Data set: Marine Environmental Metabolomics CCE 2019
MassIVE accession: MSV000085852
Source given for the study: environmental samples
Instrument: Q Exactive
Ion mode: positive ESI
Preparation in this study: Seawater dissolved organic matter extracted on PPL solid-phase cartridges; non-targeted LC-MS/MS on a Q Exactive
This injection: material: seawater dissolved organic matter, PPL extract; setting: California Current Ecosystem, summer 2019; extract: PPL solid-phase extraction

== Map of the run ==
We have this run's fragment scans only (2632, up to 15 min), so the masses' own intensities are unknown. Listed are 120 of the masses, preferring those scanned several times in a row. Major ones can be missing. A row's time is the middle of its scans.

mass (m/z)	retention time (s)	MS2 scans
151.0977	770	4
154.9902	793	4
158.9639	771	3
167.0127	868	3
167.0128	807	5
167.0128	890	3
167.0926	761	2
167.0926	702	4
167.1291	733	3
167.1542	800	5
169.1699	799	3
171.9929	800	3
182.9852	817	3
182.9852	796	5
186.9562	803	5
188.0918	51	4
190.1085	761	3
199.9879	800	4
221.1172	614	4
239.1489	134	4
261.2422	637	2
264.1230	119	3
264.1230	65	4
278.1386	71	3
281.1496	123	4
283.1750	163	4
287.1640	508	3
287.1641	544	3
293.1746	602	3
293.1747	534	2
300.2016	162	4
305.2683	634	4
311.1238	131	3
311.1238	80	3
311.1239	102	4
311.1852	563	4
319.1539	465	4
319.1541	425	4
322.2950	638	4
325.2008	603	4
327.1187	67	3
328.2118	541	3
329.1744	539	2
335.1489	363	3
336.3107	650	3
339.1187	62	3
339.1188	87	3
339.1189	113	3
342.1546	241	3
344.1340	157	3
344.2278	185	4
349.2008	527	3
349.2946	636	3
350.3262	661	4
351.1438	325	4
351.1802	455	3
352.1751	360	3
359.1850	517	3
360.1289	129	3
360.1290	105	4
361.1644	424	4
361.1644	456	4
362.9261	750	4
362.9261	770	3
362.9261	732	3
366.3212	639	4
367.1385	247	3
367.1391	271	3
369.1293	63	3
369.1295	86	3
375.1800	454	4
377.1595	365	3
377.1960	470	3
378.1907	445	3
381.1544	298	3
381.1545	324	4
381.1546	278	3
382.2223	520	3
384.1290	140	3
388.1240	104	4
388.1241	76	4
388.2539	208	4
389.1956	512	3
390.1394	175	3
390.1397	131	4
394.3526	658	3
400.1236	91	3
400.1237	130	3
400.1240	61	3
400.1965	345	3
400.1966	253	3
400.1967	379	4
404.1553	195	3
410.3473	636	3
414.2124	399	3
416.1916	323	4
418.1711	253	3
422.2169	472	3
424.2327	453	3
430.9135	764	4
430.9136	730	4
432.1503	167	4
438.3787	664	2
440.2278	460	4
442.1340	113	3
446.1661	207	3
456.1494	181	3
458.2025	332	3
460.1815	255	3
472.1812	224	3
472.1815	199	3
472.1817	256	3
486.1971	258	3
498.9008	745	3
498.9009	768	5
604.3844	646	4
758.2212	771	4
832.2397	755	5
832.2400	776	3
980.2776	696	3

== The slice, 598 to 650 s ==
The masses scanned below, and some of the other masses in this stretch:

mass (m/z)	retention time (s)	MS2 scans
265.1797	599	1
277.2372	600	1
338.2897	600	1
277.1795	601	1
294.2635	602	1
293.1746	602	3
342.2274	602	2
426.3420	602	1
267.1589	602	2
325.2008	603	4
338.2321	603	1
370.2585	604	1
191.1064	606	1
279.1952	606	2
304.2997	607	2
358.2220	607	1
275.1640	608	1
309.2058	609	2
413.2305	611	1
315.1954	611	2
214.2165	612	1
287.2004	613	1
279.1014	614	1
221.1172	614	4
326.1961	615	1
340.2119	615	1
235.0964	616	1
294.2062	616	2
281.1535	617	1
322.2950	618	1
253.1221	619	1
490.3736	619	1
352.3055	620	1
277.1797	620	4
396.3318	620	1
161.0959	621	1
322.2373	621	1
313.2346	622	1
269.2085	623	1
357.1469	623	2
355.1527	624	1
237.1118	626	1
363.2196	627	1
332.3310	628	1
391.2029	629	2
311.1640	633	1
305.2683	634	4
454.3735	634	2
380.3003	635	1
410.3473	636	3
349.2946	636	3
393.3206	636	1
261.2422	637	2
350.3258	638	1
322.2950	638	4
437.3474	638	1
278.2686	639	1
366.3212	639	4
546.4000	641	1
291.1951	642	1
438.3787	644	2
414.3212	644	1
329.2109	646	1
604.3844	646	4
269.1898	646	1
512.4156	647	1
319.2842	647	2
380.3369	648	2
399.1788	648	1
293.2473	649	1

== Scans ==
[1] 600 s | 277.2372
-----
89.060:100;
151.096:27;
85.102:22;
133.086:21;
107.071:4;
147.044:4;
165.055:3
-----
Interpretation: [M+H]+ of C15H32O4, probably 2-[2-(2-nonoxyethoxy)ethoxy]ethanol, CCCCCCCCCOCCOCCOCCO. Likely class: Organooxygen compounds.
Chance of each structure for C15H32O4 [M+H]+: 2-[2-(2-nonoxyethoxy)ethoxy]ethanol, CCCCCCCCCOCCOCCOCCO: 0.74; 2-[2-[2-(2-methyloctoxy)ethoxy]ethoxy]ethanol, CCCCCCC(C)COCCOCCOCCO: 0.03; other: 0.23

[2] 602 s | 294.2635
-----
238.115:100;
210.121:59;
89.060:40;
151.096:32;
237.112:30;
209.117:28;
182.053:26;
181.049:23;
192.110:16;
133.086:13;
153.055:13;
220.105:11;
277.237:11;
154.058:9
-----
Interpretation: Comes out with scan 1, and the two masses fit one molecule, C15H32O4, as [M+H]+ there and [M+NH4]+ here. That would make the ion C15H36NO4+.

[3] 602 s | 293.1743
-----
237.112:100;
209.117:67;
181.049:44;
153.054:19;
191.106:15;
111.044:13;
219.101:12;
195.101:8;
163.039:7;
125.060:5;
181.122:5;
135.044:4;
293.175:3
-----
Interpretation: Losses from the precursor: C4H8 to 237.112. Ion C17H25O4+, likely [M+H]+ of C17H24O4; structure open.

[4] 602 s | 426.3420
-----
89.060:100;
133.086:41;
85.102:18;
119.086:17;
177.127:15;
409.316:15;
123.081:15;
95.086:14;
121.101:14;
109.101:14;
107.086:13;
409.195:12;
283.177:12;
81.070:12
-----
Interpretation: Losses from the precursor: NH3 to 409.316. Ion C21H48NO7+, likely [M+NH4]+ of C21H44O7; structure open. Likely class: Organooxygen compounds. This scan alone may not settle the call.
Chance of each structure for C21H44O7 [M+NH4]+: CCCCCCCCCOCCOCCOCCOCCOCCOCCO: 0.18; other: 0.82

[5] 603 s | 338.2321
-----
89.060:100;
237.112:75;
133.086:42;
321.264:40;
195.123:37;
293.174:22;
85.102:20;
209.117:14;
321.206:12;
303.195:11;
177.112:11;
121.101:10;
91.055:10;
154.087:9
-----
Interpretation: Losses from the precursor: NH3 to 321.206, H2O + NH3 to 303.195, C2H7N to 293.174. Peaks explained: 293.174 C17H25O4+, 237.112 C13H17O4+, 85.102 C6H13+. Ion C19H32NO4+, likely [M+NH4]+ of C19H28O4; structure open.

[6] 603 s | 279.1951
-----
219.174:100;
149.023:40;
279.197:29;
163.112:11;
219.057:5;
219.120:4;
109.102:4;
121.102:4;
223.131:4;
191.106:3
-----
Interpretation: Losses from the precursor: C2H4O2 to 219.174. Ion C17H27O3+, likely [M+H]+ of C17H26O3; structure open.

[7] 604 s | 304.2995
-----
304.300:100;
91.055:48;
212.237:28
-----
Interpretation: [M]+ of C21H38N: Benzododecinium, CCCCCCCCCCCC[N+](C)(C)Cc1ccccc1, or an isomer much like it. Likely class: Benzene and substituted derivatives.

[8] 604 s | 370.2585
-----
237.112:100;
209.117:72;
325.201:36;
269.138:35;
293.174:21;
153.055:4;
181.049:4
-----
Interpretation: Losses from the precursor: C2H7N to 325.201. Fragments: 325.201 C18H29O5+, 269.138 C14H21O5+, 209.117 C12H17O3+, 153.055 C8H9O3+. Ion formula probably C20H36NO5+.

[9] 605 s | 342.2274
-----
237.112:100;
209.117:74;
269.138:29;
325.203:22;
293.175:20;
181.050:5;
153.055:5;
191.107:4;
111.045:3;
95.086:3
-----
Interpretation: Losses from the precursor: NH3 to 325.203. Ion C18H32NO5+, likely [M+NH4]+ of C18H28O5; structure open.

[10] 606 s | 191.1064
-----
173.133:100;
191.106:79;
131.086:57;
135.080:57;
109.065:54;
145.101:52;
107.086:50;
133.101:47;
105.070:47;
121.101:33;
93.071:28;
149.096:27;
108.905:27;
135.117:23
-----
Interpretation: Losses from the precursor: C2H2O to 149.096, CH2O2 to 145.101, C2H4O2 to 131.086. Peaks explained: 135.080 C9H11O+, 131.086 C10H11+, 109.065 C7H9O+. Ion C12H15O2+, likely [M+H]+ of C12H14O2; structure open.
Chance of each structure for C12H14O2 [M+H]+: Ligustilide, CCCC=C1OC(=O)C2=C1CCC=C2: 0.19; other: 0.81

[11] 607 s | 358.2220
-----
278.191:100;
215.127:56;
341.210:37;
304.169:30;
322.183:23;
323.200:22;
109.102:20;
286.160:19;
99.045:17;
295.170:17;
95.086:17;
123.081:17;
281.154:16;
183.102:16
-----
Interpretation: Ion formula C18H32NO6+; adduct and structure open. This scan alone may not settle the call.

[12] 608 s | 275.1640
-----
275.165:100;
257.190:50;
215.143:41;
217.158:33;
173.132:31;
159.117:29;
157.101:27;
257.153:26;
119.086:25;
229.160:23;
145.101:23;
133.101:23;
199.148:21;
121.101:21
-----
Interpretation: Losses from the precursor: H2O to 257.153, CH2O2 to 229.160, C2H4O2 to 215.143. Fragments: 257.153 C17H21O2+, 215.143 C15H19O+, 173.132 C13H17+, 159.117 C12H15+, 157.101 C12H13+, 119.086 C9H11+. Ion formula C17H23O3+; adduct and structure open.

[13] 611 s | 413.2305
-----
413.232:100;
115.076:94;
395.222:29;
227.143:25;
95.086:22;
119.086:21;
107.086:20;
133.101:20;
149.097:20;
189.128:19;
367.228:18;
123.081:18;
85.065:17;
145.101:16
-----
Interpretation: Losses from the precursor: H2O to 395.222. Low-mass fragments fit 133.101 C10H13+, 119.086 C9H11+, 115.076 C6H11O2+, 107.086 C8H11+, 95.086 C7H11+. No formula scored well. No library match.

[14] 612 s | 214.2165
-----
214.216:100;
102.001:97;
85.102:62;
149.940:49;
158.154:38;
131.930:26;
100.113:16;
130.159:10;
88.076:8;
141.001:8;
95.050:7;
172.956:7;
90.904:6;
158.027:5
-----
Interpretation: Losses from the precursor: C4H8 to 158.154. Ion formula probably C13H28NO+.

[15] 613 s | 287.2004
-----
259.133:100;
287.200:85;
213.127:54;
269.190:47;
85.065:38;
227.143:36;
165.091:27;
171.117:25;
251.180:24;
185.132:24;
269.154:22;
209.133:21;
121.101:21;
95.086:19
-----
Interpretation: Losses from the precursor: H2O to 269.190, 2 H2O to 251.180. Ion formula C19H27O2+; adduct and structure open.

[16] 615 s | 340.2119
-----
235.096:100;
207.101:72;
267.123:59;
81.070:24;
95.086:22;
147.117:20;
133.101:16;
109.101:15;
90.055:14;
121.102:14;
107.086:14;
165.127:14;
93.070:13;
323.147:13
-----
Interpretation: Ion formula probably C18H30NO5+. This scan alone may not settle the call.

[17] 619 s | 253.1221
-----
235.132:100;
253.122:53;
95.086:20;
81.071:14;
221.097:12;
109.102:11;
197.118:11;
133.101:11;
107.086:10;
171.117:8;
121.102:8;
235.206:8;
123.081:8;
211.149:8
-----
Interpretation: Losses from the precursor: CH4O to 221.097. Ion formula C17H17O2+; adduct and structure open. This scan alone may not settle the call.

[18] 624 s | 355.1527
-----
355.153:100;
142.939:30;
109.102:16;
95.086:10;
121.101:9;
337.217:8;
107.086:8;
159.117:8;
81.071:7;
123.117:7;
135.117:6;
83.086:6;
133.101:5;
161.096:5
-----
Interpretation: Low-mass fragments fit 159.117 C12H15+, 121.101 C9H13+, 109.102 C8H13+, 107.086 C8H11+, 95.086 C7H11+. No formula scored well. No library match.

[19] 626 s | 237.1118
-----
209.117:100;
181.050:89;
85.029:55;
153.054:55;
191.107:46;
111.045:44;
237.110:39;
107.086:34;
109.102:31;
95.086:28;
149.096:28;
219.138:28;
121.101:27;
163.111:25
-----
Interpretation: Ion formula C13H17O4+; adduct and structure open.

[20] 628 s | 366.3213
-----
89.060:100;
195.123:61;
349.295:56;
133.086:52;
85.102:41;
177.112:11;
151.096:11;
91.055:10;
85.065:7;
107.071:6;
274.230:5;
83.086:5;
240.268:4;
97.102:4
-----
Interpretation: Ion C19H44NO5+, likely [M+NH4]+ of C19H40O5; structure open. Likely class: Organooxygen compounds.
Chance of each structure for C19H40O5 [M+NH4]+: 2-[2-[2-(2-undecoxyethoxy)ethoxy]ethoxy]ethanol, CCCCCCCCCCCOCCOCCOCCOCCO: 0.49; other: 0.51

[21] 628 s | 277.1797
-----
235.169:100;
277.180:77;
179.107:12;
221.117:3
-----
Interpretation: Ion formula C17H25O3+; adduct and structure open. Possibly formed in the source.

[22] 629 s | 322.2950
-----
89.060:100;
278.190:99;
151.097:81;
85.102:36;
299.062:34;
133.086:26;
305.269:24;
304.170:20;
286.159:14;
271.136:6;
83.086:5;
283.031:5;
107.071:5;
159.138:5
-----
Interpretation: Assigned ions: 305.269 C17H37O4+, 151.097 C6H15O4+, 85.102 C6H13+, 83.086 C6H11+. Ion C17H40NO4+, likely [M+NH4]+ of C17H36O4; structure open. Likely class: Organooxygen compounds.

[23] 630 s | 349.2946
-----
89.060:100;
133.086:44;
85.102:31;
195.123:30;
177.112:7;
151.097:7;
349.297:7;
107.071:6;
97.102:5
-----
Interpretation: Comes out with scan 20, and the two masses fit one molecule, C19H40O5, as [M+NH4]+ there and [M+H]+ here. So this ion is probably C19H41O5+.

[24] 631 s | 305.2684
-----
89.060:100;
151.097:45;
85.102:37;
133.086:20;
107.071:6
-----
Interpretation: Comes out with scan 22, and together they fit one molecule, C17H36O4, as [M+NH4]+ there and [M+H]+ here. So this ion is probably C17H37O4+.

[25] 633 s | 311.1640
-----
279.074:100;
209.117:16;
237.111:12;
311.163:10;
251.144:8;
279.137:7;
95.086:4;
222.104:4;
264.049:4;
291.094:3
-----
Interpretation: Ion formula C20H23O3+; adduct and structure open. This scan alone may not settle the call.

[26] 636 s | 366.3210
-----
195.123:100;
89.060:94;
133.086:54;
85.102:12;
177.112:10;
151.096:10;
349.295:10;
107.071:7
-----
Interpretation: Assigned ions: 349.295 C19H41O5+, 195.123 C8H19O5+, 151.096 C6H15O4+, 85.102 C6H13+. Ion C19H44NO5+, likely [M+NH4]+ of C19H40O5; structure open. Likely class: Organooxygen compounds.
Chance of each structure for C19H40O5 [M+NH4]+: 2-[2-[2-(2-undecoxyethoxy)ethoxy]ethoxy]ethanol, CCCCCCCCCCCOCCOCCOCCOCCO: 0.49; other: 0.51

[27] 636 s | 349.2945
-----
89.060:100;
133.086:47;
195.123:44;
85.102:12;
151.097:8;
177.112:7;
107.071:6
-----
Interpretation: Comes out with scan 20, and together they fit one molecule, C19H40O5, as [M+NH4]+ there and [M+H]+ here. So this ion is probably C19H41O5+.

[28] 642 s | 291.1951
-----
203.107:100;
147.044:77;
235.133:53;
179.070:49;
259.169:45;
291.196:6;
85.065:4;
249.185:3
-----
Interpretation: Losses from the precursor: CH4O to 259.169, C4H8 to 235.133. Assigned product ions: 235.133 C14H19O3+, 203.107 C13H15O2+, 147.044 C9H7O2+. [M+H]+ of C18H26O3; best candidate, uncertain: COC(=O)C=Cc1cc(C(C)(C)C)c(O)c(C(C)(C)C)c1. Likely class: Cinnamic acids and derivatives.
Chance of each structure for C18H26O3 [M+H]+: COC(=O)C=Cc1cc(C(C)(C)C)c(O)c(C(C)(C)C)c1: 0.58; COC(=O)C=Cc1cc(C(C)(C)C)cc(C(C)(C)C)c1O: 0.09; other: 0.33

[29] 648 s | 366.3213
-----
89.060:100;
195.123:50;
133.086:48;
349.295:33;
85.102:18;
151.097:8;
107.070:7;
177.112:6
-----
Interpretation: Ion C19H44NO5+, likely [M+NH4]+ of C19H40O5; structure open. Likely class: Organooxygen compounds.
Chance of each structure for C19H40O5 [M+NH4]+: 2-[2-[2-(2-undecoxyethoxy)ethoxy]ethoxy]ethanol, CCCCCCCCCCCOCCOCCOCCOCCO: 0.49; other: 0.51

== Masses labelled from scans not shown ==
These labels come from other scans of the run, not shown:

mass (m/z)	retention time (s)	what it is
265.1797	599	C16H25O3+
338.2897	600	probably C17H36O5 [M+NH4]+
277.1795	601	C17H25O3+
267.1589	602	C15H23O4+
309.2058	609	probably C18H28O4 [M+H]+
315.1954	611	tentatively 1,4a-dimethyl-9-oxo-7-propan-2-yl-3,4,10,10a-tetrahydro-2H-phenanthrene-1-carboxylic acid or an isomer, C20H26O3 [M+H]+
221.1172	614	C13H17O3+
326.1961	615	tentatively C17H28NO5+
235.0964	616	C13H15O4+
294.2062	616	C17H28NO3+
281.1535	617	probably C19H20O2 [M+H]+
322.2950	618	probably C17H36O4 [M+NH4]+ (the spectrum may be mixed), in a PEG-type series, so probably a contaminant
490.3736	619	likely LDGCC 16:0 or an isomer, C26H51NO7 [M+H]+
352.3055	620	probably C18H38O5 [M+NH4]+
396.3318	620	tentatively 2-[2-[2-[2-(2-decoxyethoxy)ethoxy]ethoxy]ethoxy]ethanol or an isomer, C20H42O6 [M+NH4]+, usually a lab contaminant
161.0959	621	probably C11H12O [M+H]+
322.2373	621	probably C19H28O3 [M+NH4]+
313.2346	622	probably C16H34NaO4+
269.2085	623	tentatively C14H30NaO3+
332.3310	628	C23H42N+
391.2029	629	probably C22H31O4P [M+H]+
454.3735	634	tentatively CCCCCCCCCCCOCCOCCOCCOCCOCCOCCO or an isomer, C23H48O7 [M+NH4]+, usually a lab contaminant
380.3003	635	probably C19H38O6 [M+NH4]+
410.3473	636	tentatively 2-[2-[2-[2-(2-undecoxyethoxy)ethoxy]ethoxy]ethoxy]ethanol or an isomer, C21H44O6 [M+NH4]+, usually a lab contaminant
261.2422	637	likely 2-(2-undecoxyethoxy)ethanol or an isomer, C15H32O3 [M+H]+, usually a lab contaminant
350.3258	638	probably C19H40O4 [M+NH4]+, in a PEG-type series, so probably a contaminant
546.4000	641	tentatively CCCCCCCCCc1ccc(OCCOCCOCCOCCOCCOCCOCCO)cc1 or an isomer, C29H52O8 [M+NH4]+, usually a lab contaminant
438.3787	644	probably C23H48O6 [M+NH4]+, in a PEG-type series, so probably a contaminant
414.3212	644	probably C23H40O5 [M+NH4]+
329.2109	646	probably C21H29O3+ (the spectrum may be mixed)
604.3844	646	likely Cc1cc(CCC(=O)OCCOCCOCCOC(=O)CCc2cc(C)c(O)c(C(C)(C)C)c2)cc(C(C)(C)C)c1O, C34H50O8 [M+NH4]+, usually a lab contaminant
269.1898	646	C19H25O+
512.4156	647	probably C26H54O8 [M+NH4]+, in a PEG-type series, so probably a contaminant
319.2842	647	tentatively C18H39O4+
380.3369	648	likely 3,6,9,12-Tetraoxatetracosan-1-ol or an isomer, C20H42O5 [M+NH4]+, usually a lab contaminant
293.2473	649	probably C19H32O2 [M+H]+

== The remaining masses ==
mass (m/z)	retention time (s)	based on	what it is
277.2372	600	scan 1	likely 2-[2-(2-nonoxyethoxy)ethoxy]ethanol, C15H32O4 [M+H]+, usually a lab contaminant
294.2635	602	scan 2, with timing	probably [M+NH4]+ of the molecule that gives 277.2372 (likely 2-[2-(2-nonoxyethoxy)ethoxy]ethanol), usually a lab contaminant
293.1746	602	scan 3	probably C17H24O4 [M+H]+
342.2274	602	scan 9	probably C18H28O5 [M+NH4]+
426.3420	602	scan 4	probably C21H44O7 [M+NH4]+
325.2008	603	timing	probably [M+H]+ of the molecule that gives 342.2274 (C18H28O5)
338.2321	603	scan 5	probably C19H28O4 [M+NH4]+
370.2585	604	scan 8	tentatively C20H36NO5+
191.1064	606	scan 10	probably C12H14O2 [M+H]+
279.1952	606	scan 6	probably C17H26O3 [M+H]+
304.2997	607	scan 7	Benzododecinium or an isomer, C21H38N [M]+, usually a lab contaminant
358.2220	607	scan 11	probably C18H32NO6+
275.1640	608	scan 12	C17H23O3+
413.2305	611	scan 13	unassigned
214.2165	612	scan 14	tentatively C13H28NO+
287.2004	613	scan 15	C19H27O2+
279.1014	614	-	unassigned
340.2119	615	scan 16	tentatively C18H30NO5+
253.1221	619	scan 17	probably C17H17O2+
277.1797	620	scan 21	C17H25O3+
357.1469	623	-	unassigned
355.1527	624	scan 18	unassigned
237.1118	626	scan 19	C13H17O4+
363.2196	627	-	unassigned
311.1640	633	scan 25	probably C20H23O3+
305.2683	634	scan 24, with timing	probably [M+H]+ of the molecule that gives 322.2950 (C17H36O4), in a PEG-type series, so probably a contaminant
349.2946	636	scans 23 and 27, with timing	probably [M+H]+ of the molecule that gives 366.3212 (C19H40O5), in a PEG-type series, so probably a contaminant
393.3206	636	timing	probably [M+H]+ of the molecule that gives 410.3473 (C21H44O6), usually a lab contaminant
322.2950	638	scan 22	probably C17H36O4 [M+NH4]+, in a PEG-type series, so probably a contaminant
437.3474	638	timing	probably [M+H]+ of the molecule that gives 454.3735 (tentatively CCCCCCCCCCCOCCOCCOCCOCCOCCOCCO or an isomer), usually a lab contaminant
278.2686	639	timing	probably [M+NH4]+ of the molecule that gives 261.2422 (likely 2-(2-undecoxyethoxy)ethanol or an isomer), usually a lab contaminant
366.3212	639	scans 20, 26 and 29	probably C19H40O5 [M+NH4]+, in a PEG-type series, so probably a contaminant
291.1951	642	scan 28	tentatively COC(=O)C=Cc1cc(C(C)(C)C)c(O)c(C(C)(C)C)c1, C18H26O3 [M+H]+, usually a lab contaminant
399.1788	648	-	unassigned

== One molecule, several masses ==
- At 600 s, 2 masses probably come from one molecule, likely 2-[2-(2-nonoxyethoxy)ethoxy]ethanol (C15H32O4), usually a lab contaminant: 277.2372 [M+H]+ and 294.2635 [M+NH4]+.
- At 602 s, 2 masses probably come from one molecule, C18H28O5: 342.2274 [M+NH4]+ and 325.2008 [M+H]+.
- At 634 s, 2 masses probably come from one molecule, tentatively CCCCCCCCCCCOCCOCCOCCOCCOCCOCCO or an isomer (C23H48O7), usually a lab contaminant: 454.3735 [M+NH4]+ and 437.3474 [M+H]+.
- At 636 s, 2 masses probably come from one molecule, tentatively 2-[2-[2-[2-(2-undecoxyethoxy)ethoxy]ethoxy]ethoxy]ethanol or an isomer (C21H44O6), usually a lab contaminant: 410.3473 [M+NH4]+ and 393.3206 [M+H]+.
- At 637 s, 2 masses probably come from one molecule, likely 2-(2-undecoxyethoxy)ethanol or an isomer (C15H32O3), usually a lab contaminant: 261.2422 [M+H]+ and 278.2686 [M+NH4]+.
- At 638 s, 2 masses probably come from one molecule, C17H36O4, in a PEG-type series, so probably a contaminant: 322.2950 [M+NH4]+ and 305.2683 [M+H]+.
- At 639 s, 2 masses probably come from one molecule, C19H40O5, in a PEG-type series, so probably a contaminant: 366.3212 [M+NH4]+ and 349.2946 [M+H]+.